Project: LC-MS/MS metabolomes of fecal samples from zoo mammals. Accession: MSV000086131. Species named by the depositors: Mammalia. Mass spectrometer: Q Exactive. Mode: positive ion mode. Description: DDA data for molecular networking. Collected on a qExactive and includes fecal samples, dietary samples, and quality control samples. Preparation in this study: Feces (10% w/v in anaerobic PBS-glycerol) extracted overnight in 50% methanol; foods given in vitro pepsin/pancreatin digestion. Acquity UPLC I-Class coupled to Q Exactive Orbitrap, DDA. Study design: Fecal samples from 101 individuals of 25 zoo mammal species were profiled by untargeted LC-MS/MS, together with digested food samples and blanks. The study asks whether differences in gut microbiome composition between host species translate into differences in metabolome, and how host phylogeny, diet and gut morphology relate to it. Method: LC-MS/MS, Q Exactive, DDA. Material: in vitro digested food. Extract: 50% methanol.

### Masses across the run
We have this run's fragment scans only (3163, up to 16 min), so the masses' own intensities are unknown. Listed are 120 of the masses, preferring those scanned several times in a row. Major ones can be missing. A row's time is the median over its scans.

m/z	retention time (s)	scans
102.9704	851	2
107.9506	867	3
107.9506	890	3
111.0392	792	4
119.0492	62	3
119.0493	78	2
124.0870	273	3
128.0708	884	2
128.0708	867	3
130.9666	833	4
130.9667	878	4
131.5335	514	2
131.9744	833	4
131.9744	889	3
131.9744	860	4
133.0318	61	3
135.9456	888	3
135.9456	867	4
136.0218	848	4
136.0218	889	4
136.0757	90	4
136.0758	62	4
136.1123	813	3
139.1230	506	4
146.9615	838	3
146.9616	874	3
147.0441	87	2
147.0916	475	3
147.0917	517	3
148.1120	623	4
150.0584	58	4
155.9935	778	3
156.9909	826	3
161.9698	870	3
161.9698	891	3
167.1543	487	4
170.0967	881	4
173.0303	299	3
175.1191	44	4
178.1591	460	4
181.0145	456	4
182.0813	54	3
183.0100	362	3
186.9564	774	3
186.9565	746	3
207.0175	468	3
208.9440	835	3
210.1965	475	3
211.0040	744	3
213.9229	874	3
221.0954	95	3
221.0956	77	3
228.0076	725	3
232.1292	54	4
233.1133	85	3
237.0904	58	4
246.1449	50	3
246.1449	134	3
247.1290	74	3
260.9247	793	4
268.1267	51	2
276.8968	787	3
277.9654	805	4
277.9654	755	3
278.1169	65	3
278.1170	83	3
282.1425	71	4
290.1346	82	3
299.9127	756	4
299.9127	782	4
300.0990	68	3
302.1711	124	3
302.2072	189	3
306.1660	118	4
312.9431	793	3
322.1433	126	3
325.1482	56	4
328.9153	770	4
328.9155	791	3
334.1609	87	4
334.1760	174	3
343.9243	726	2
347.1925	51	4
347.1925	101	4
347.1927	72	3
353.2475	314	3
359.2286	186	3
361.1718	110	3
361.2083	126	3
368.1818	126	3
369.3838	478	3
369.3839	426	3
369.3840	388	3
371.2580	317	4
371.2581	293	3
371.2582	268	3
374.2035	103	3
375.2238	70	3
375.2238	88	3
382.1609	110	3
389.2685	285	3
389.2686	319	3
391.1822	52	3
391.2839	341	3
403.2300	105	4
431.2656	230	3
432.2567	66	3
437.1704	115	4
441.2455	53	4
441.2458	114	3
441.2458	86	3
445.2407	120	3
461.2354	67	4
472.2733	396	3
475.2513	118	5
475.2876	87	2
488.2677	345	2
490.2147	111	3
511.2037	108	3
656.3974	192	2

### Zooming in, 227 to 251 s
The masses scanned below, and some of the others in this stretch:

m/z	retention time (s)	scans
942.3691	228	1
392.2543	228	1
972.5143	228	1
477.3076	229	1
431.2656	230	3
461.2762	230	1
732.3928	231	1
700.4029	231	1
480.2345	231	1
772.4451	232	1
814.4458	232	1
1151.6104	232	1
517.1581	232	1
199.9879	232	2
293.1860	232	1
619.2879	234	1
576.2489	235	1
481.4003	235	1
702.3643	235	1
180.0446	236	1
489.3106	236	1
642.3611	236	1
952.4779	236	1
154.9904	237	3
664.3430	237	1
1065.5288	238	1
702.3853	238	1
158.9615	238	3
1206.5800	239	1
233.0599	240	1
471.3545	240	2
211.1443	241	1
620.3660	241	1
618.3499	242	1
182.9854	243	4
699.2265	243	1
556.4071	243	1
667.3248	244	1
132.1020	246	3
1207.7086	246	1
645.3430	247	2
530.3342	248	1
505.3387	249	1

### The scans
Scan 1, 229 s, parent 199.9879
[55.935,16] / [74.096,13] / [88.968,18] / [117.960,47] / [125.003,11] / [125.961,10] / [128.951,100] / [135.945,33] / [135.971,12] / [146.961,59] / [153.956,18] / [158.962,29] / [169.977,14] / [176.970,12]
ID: Likely inorganic or metal-containing ion. (p = 0.80)

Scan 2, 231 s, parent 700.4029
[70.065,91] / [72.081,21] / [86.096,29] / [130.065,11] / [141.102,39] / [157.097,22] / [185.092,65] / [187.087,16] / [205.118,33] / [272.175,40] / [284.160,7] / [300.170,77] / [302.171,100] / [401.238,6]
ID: Likely formula C35H53N7O8 ([M+H]+, ion C35H54N7O8+). (p = 0.99).
Fragment ions: 401.238 = C18H33N4O6+; 302.171 = C13H24N3O5+; 300.170 = C17H22N3O2+; 284.160 = C13H22N3O4+; 272.175 = C16H22N3O+; 205.118 = C8H17N2O4+; 187.087 = C11H11N2O+; 185.092 = C8H13N2O3+; 157.097 = C7H13N2O2+; 141.102 = C7H13N2O+; 130.065 = C9H8N+; 86.096 = C5H12N+; 72.081 = C4H10N+; 70.065 = C4H8N+

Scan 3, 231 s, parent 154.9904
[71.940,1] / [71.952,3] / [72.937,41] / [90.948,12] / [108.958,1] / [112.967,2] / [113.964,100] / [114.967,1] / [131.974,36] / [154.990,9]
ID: Likely inorganic or metal-containing ion. (p = 0.80)

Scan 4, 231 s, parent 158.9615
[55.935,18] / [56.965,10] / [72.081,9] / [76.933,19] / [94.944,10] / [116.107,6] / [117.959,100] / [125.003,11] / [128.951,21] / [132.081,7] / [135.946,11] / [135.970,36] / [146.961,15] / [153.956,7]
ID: Likely salt cluster ion. (p = 0.80)

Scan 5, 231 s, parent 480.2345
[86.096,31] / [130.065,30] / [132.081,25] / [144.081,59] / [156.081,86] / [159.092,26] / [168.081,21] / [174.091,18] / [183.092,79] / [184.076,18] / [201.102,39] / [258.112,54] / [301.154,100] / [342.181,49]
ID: Likely formula C23H33N3O8 ([M+H]+, ion C23H34N3O8+). (p = 0.96).
Fragment ions: 342.181 = C19H24N3O3+; 301.154 = C17H21N2O3+; 258.112 = C15H16NO3+; 201.102 = C12H13N2O+; 184.076 = C12H10NO+; 183.092 = C12H11N2+; 174.091 = C11H12NO+; 168.081 = C12H10N+; 159.092 = C10H11N2+; 156.081 = C11H10N+; 144.081 = C10H10N+; 132.081 = C9H10N+; 130.065 = C9H8N+; 86.096 = C5H12N+

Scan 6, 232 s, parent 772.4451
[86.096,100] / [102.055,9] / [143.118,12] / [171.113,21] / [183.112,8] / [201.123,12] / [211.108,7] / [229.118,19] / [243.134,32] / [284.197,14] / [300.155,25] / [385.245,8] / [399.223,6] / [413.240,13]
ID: Small ions: 171.113 C8H15N2O2+, 143.118 C7H15N2O+, 102.055 C4H8NO2+, 86.096 C5H12N+. Often a marker: 86.096 (leucine or isoleucine immonium); isomers are possible.

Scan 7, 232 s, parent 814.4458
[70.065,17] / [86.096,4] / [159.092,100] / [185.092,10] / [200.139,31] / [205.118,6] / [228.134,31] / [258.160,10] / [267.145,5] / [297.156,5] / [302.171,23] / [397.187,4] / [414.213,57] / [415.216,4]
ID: Likely formula C39H59N9O10 ([M+H]+, ion C39H60N9O10+). (p = 0.97).
Possible structures for C39H59N9O10 [M+H]+ (probability): CC(C)CC(NC(=O)C(N)CC(N)=O)C(=O)NC(Cc1c[nH]c2ccccc12)C(=O)NC(C(=O)N1CCCC1C(=O)NC(CO)C(=O)NC(C(=O)O)C(C)C)C(C)C (in silico) 0.11; something else 0.89
Fragment ions: 302.171 = C13H24N3O5+; 297.156 = C13H21N4O4+; 267.145 = C12H19N4O3+; 258.160 = C15H20N3O+; 228.134 = C10H18N3O3+; 205.118 = C8H17N2O4+; 200.139 = C9H18N3O2+; 185.092 = C8H13N2O3+; 159.092 = C10H11N2+; 70.065 = C4H8N+

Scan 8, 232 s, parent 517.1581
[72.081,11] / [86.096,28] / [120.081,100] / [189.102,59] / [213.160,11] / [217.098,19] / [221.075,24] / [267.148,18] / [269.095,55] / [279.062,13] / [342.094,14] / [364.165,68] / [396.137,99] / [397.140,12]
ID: Small ions: 120.081 C8H10N+, 86.096 C5H12N+, 72.081 C4H10N+. Often a marker: 120.081 (phenylalanine immonium), 86.096 (leucine or isoleucine immonium); isomers are possible.

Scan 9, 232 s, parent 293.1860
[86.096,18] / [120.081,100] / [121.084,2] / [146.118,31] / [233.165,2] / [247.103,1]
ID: Likely formula C16H24N2O3 ([M+H]+, ion C16H25N2O3+). (p = 1.00).
Possible structures for C16H24N2O3 [M+H]+ (probability): COC(=O)C(CC(C)C)NC(=O)C(N)Cc1ccccc1 0.46; COC(=O)C(Cc1ccccc1)NC(=O)C(N)CC(C)C 0.07; CCC(C)C(NC(=O)C(N)Cc1ccccc1)C(=O)OC (in silico) 0.03; something else 0.44
Fragment ions: 146.118 = C7H16NO2+; 120.081 = C8H10N+; 86.096 = C5H12N+

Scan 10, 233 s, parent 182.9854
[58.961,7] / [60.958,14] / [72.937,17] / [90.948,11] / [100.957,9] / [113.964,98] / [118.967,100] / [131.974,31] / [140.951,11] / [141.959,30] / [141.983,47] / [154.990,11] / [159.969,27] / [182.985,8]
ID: Likely inorganic or metal-containing ion. (p = 0.80)

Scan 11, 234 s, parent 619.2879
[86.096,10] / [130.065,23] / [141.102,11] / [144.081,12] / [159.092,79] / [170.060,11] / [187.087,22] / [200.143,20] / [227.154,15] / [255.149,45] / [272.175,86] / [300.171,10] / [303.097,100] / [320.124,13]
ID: Composition C32H39N6O7+; not identified further. (p = 0.99). Likely class: Polypeptides.
Fragment ions: 320.124 = C15H18N3O5+; 303.097 = C15H15N2O5+; 300.171 = C17H22N3O2+; 272.175 = C16H22N3O+; 255.149 = C16H19N2O+; 227.154 = C15H19N2+; 200.143 = C14H18N+; 187.087 = C11H11N2O+; 170.060 = C11H8NO+; 159.092 = C10H11N2+; 144.081 = C10H10N+; 141.102 = C7H13N2O+; 130.065 = C9H8N+; 86.096 = C5H12N+

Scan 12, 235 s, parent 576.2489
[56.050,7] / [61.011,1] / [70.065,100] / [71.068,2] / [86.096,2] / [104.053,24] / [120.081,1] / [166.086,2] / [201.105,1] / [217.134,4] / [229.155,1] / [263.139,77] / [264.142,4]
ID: Ion formula probably C27H38N5O7S+. (p = 0.59).
Possible structures for C27H37N5O7S [M+H]+ (probability): CSCCC(NC(=O)C(C)NC(=O)C1CCC(=O)N1)C(=O)N1CCCC1C(=O)NC(Cc1ccccc1)C(=O)O (in silico) 0.11; CSCCC(NC(=O)C1CCC(=O)N1)C(=O)NC(C)C(=O)N1CCCC1C(=O)NC(Cc1ccccc1)C(=O)O (in silico) 0.03; something else 0.86
Fragment ions: 263.139 = C14H19N2O3+; 217.134 = C13H17N2O+; 104.053 = C4H10NS+; 70.065 = C4H8N+; 56.050 = C3H6N+

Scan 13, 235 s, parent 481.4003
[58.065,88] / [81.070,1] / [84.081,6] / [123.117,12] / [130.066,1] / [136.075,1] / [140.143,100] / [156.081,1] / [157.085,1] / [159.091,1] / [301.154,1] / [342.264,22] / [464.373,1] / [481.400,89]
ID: Level 2: Bis(2,2,6,6-tetramethyl-4-piperidyl)sebacate | C28H52N2O4 | [M+H]+ | CC1(C)CC(OC(=O)CCCCCCCCC(=O)OC2CC(C)(C)NC(C)(C)C2)CC(C)(C)N1.
Fragment ions: 481.400 = C28H53N2O4+ (precursor); 342.264 = C19H36NO4+; 156.081 = C11H10N+; 140.143 = C9H18N+; 123.117 = C9H15+; 84.081 = C5H10N+ tetrahydropyridinium (piperidine type); 81.070 = C6H9+; 58.065 = C3H8N+

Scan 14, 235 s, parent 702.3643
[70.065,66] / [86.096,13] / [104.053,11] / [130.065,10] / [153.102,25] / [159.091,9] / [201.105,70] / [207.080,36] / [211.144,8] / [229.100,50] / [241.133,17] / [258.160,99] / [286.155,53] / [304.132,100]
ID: Small ions: 159.091 C10H11N2+, 153.102 C8H13N2O+, 130.065 C9H8N+, 86.096 C5H12N+, 70.065 C4H8N+. Often a marker: 70.065 (proline immonium); isomers are possible. Candidate ion formulas, none certain: C40H50F2N5O2S+ 0.32.

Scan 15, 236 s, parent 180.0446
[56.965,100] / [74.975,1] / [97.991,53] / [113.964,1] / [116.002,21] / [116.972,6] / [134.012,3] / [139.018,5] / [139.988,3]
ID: Likely calcium adduct ion: CaC6H10N3O+. (p = 0.94)

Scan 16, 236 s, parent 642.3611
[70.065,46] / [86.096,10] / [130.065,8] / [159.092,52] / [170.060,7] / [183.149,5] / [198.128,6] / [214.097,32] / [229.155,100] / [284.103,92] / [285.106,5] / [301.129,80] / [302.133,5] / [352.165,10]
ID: Likely formula C32H47N7O7 ([M+H]+, ion C32H48N7O7+). (p = 0.99). Likely class: Polypeptides.
Fragment ions: 352.165 = C20H22N3O3+; 301.129 = C15H17N4O3+; 284.103 = C15H14N3O3+; 229.155 = C11H21N2O3+; 214.097 = C12H12N3O+; 198.128 = C14H16N+; 183.149 = C10H19N2O+; 170.060 = C11H8NO+; 159.092 = C10H11N2+; 130.065 = C9H8N+; 86.096 = C5H12N+; 70.065 = C4H8N+

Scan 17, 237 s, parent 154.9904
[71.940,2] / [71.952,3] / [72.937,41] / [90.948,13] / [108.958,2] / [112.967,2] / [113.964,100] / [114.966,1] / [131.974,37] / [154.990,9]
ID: Likely inorganic or metal-containing ion. (p = 0.80)

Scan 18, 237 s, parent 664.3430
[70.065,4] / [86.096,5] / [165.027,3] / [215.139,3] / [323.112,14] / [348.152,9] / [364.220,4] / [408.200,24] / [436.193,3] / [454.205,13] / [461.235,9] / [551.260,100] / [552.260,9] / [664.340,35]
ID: Appears at about the same time as scan 16, and the two masses fit one molecule, C32H47N7O7, as [M+H]+ there and [M+Na]+ here. That would make the ion C32H47N7NaO7+.
Fragment ions: 664.340 = C32H47N7NaO7+ (precursor); 348.152 = C12H22N5O7+; 86.096 = C5H12N+; 70.065 = C4H8N+

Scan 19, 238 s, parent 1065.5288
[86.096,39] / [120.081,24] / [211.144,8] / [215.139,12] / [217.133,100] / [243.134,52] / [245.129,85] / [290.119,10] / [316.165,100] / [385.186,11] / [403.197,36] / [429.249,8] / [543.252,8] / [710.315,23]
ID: Small ions: 120.081 C8H10N+, 86.096 C5H12N+. Often a marker: 120.081 (phenylalanine immonium), 86.096 (leucine or isoleucine immonium); isomers are possible.

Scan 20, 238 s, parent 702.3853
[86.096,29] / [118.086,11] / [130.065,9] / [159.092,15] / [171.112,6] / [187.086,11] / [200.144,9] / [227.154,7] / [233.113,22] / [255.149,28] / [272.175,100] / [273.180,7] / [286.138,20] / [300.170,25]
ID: Likely formula C34H51N7O9 ([M+H]+, ion C34H52N7O9+). (p = 0.98).
Fragment ions: 300.170 = C17H22N3O2+; 286.138 = C10H18N6O4+•; 272.175 = C16H22N3O+; 255.149 = C16H19N2O+; 233.113 = C9H17N2O5+; 227.154 = C15H19N2+; 200.144 = C14H18N+; 187.086 = C11H11N2O+; 171.112 = C8H15N2O2+; 159.092 = C10H11N2+; 130.065 = C9H8N+; 118.086 = C5H12NO2+; 86.096 = C5H12N+

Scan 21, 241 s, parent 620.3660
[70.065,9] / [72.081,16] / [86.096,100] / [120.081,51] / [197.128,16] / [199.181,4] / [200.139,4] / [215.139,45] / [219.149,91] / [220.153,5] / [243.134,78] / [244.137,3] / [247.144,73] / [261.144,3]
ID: Composition C31H50N5O8+; not identified further. (p = 1.00).
Fragment ions: 247.144 = C14H19N2O2+; 243.134 = C11H19N2O4+; 219.149 = C13H19N2O+; 215.139 = C10H19N2O3+; 199.181 = C11H23N2O+; 197.128 = C10H17N2O2+; 120.081 = C8H10N+; 86.096 = C5H12N+; 72.081 = C4H10N+; 70.065 = C4H8N+

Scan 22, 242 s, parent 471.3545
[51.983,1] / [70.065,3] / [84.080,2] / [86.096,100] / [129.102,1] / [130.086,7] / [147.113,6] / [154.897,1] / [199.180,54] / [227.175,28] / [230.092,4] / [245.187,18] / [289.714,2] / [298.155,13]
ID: Likely formula C24H46N4O5 ([M+H]+, ion C24H47N4O5+). (p = 0.98).
Fragment ions: 245.187 = C12H25N2O3+; 227.175 = C12H23N2O2+; 199.180 = C11H23N2O+; 147.113 = C6H15N2O2+; 130.086 = C6H12NO2+; 86.096 = C5H12N+

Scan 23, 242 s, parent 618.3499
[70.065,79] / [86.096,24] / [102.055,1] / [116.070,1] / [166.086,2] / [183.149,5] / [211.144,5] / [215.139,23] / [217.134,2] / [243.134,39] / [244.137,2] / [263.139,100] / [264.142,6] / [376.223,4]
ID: Likely formula C31H47N5O8 ([M+H]+, ion C31H48N5O8+). (p = 0.92). Likely class: Polypeptides.
Possible structures for C31H47N5O8 [M+H]+ (probability): CCC(C)C(NC(=O)C(N)CCC(=O)O)C(=O)NC(CC(C)C)C(=O)N1CCCC1C(=O)NC(Cc1ccccc1)C(=O)O (in silico) 0.08; CCC(C)C(NC(=O)C(N)CCC(=O)O)C(=O)NC(C(=O)N1CCCC1C(=O)NC(Cc1ccccc1)C(=O)O)C(C)CC (in silico) 0.06; something else 0.86
Fragment ions: 263.139 = C14H19N2O3+; 243.134 = C11H19N2O4+; 215.139 = C10H19N2O3+; 211.144 = C11H19N2O2+; 183.149 = C10H19N2O+; 86.096 = C5H12N+; 70.065 = C4H8N+

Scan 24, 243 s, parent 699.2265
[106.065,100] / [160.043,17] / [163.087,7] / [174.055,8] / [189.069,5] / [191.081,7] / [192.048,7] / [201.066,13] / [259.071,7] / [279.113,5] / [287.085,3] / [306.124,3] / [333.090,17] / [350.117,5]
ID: Composition C32H39N6O8S2+; not identified further. (p = 0.99).
Fragment ions: 192.048 = C10H10NOS+; 191.081 = C10H11N2O2+; 174.055 = C10H8NO2+; 163.087 = C9H11N2O+; 160.043 = C6H10NO2S+; 106.065 = C7H8N+

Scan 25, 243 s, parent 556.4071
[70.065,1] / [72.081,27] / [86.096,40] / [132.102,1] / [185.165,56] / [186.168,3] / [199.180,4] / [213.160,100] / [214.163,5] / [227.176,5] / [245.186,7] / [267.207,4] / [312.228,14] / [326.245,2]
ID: Likely formula C28H53N5O6 ([M+H]+, ion C28H54N5O6+). (p = 0.96).
Fragment ions: 312.228 = C16H30N3O3+; 267.207 = C15H27N2O2+; 245.186 = C12H25N2O3+; 227.176 = C12H23N2O2+; 213.160 = C11H21N2O2+; 185.165 = C10H21N2O+; 86.096 = C5H12N+; 72.081 = C4H10N+

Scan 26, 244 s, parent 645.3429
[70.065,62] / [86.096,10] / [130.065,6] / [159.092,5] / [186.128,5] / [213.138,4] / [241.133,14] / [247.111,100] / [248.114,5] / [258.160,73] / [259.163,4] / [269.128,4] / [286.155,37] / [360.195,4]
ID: Likely formula C32H48N6O6S ([M+H]+, ion C32H49N6O6S+). (p = 0.98). Likely class: Polypeptides.
Fragment ions: 258.160 = C15H20N3O+; 186.128 = C13H16N+; 159.092 = C10H11N2+; 130.065 = C9H8N+; 86.096 = C5H12N+; 70.065 = C4H8N+

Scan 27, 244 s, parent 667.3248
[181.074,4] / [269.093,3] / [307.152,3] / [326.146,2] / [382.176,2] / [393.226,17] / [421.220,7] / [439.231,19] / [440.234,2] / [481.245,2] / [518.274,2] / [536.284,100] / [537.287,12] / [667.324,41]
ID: Elutes with scan 26, and together they fit one molecule, C32H48N6O6S, as [M+H]+ there and [M+Na]+ here. So this ion is probably C32H48N6NaO6S+.
Fragment ions: 667.324 = C32H48N6NaO6S+ (precursor); 536.284 = C27H39N5NaO5+

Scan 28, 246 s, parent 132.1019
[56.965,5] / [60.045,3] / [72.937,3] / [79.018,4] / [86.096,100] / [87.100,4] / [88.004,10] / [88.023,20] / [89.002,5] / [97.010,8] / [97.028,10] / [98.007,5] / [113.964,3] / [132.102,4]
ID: Likely formula C6H13NO2 ([M+H]+, ion C6H14NO2+). (p = 0.96).
Possible structures for C6H13NO2 [M+H]+ (probability): Leucine, CC(C)CC(N)C(=O)O 0.49; Isoleucine, CCC(C)C(N)C(=O)O 0.08; Norleucine, CCCCC(N)C(=O)O 0.03; something else 0.40
Fragment ions: 132.102 = C6H14NO2+ (precursor); 86.096 = C5H12N+ loss of CH2O2

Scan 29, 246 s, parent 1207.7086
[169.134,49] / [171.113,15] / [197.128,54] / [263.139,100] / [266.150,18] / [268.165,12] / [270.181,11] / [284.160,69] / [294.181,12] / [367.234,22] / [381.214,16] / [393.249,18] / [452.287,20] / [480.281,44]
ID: Small ions: 171.113 C8H15N2O2+, 169.134 C9H17N2O+.

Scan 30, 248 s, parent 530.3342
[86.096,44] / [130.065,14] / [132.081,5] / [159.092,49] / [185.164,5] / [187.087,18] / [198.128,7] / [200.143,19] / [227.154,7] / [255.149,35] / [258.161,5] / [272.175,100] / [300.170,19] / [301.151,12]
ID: Ion formula probably C28H44N5O5+. (p = 0.84).
Fragment ions: 301.151 = C12H21N4O5+; 300.170 = C17H22N3O2+; 272.175 = C16H22N3O+; 258.161 = C15H20N3O+; 255.149 = C16H19N2O+; 227.154 = C15H19N2+; 200.143 = C14H18N+; 198.128 = C14H16N+; 187.087 = C11H11N2O+; 185.164 = C10H21N2O+; 159.092 = C10H11N2+; 132.081 = C9H10N+; 130.065 = C9H8N+; 86.096 = C5H12N+

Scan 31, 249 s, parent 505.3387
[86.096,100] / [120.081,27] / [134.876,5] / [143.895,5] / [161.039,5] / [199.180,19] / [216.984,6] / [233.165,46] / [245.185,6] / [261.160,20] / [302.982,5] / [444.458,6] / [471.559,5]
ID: Likely formula C27H44N4O5 ([M+H]+, ion C27H45N4O5+). (p = 0.95).
Fragment ions: 261.160 = C15H21N2O2+; 245.185 = C12H25N2O3+; 233.165 = C14H21N2O+; 199.180 = C11H23N2O+; 120.081 = C8H10N+; 86.096 = C5H12N+

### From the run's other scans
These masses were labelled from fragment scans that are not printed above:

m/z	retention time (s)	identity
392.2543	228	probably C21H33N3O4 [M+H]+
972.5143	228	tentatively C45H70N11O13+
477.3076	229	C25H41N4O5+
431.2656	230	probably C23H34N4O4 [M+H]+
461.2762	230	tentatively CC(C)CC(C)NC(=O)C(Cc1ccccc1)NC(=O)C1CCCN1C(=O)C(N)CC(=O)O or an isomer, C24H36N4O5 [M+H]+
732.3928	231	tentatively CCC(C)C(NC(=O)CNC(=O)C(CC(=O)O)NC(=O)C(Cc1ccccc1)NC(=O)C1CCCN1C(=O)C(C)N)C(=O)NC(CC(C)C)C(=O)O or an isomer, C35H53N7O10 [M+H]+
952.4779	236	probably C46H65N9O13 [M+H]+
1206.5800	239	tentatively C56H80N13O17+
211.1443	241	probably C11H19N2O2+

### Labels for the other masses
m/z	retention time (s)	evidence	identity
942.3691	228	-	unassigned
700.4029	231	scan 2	probably C35H53N7O8 [M+H]+
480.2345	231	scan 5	probably C23H33N3O8 [M+H]+
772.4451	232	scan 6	unassigned
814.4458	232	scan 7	probably C39H59N9O10 [M+H]+
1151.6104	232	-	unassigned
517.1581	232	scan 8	unassigned
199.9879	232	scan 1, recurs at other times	probably an inorganic or metal-containing ion (perhaps background, or a peak's tail)
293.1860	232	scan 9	probably C16H24N2O3 [M+H]+
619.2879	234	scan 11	C32H39N6O7+
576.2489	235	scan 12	tentatively C27H38N5O7S+
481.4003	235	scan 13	putatively Bis(2,2,6,6-tetramethyl-4-piperidyl)sebacate, C28H52N2O4 [M+H]+, usually a lab contaminant
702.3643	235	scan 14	unassigned
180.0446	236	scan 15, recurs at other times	probably a calcium adduct ion (perhaps background, or a peak's tail)
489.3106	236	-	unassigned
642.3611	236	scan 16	probably C32H47N7O7 [M+H]+
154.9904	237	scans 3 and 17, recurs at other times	probably an inorganic or metal-containing ion (perhaps background, or a peak's tail)
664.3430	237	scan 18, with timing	probably [M+Na]+ of the molecule that gives 642.3611 (C32H47N7O7)
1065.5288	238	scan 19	unassigned
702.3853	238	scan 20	probably C34H51N7O9 [M+H]+
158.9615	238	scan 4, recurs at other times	probably a salt cluster ion (perhaps background, or a peak's tail)
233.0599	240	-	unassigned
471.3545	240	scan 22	probably C24H46N4O5 [M+H]+
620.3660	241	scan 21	C31H50N5O8+
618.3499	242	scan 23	probably C31H47N5O8 [M+H]+
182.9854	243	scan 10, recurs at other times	probably an inorganic or metal-containing ion (perhaps background, or a peak's tail)
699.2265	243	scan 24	C32H39N6O8S2+
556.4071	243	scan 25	probably C28H53N5O6 [M+H]+
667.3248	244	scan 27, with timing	probably [M+Na]+ of the molecule that gives 645.3430 (C32H48N6O6S)
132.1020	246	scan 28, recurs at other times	probably C6H13NO2 [M+H]+ (perhaps background, or a peak's tail)
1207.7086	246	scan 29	unassigned
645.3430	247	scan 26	probably C32H48N6O6S [M+H]+
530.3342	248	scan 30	tentatively C28H44N5O5+
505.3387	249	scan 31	probably C27H44N4O5 [M+H]+

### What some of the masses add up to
- At 236 s, 2 masses probably come from one molecule, C32H47N7O7: 642.3611 [M+H]+ and 664.3430 [M+Na]+.
- At 247 s, 2 masses probably come from one molecule, C32H48N6O6S: 645.3430 [M+H]+ and 667.3248 [M+Na]+.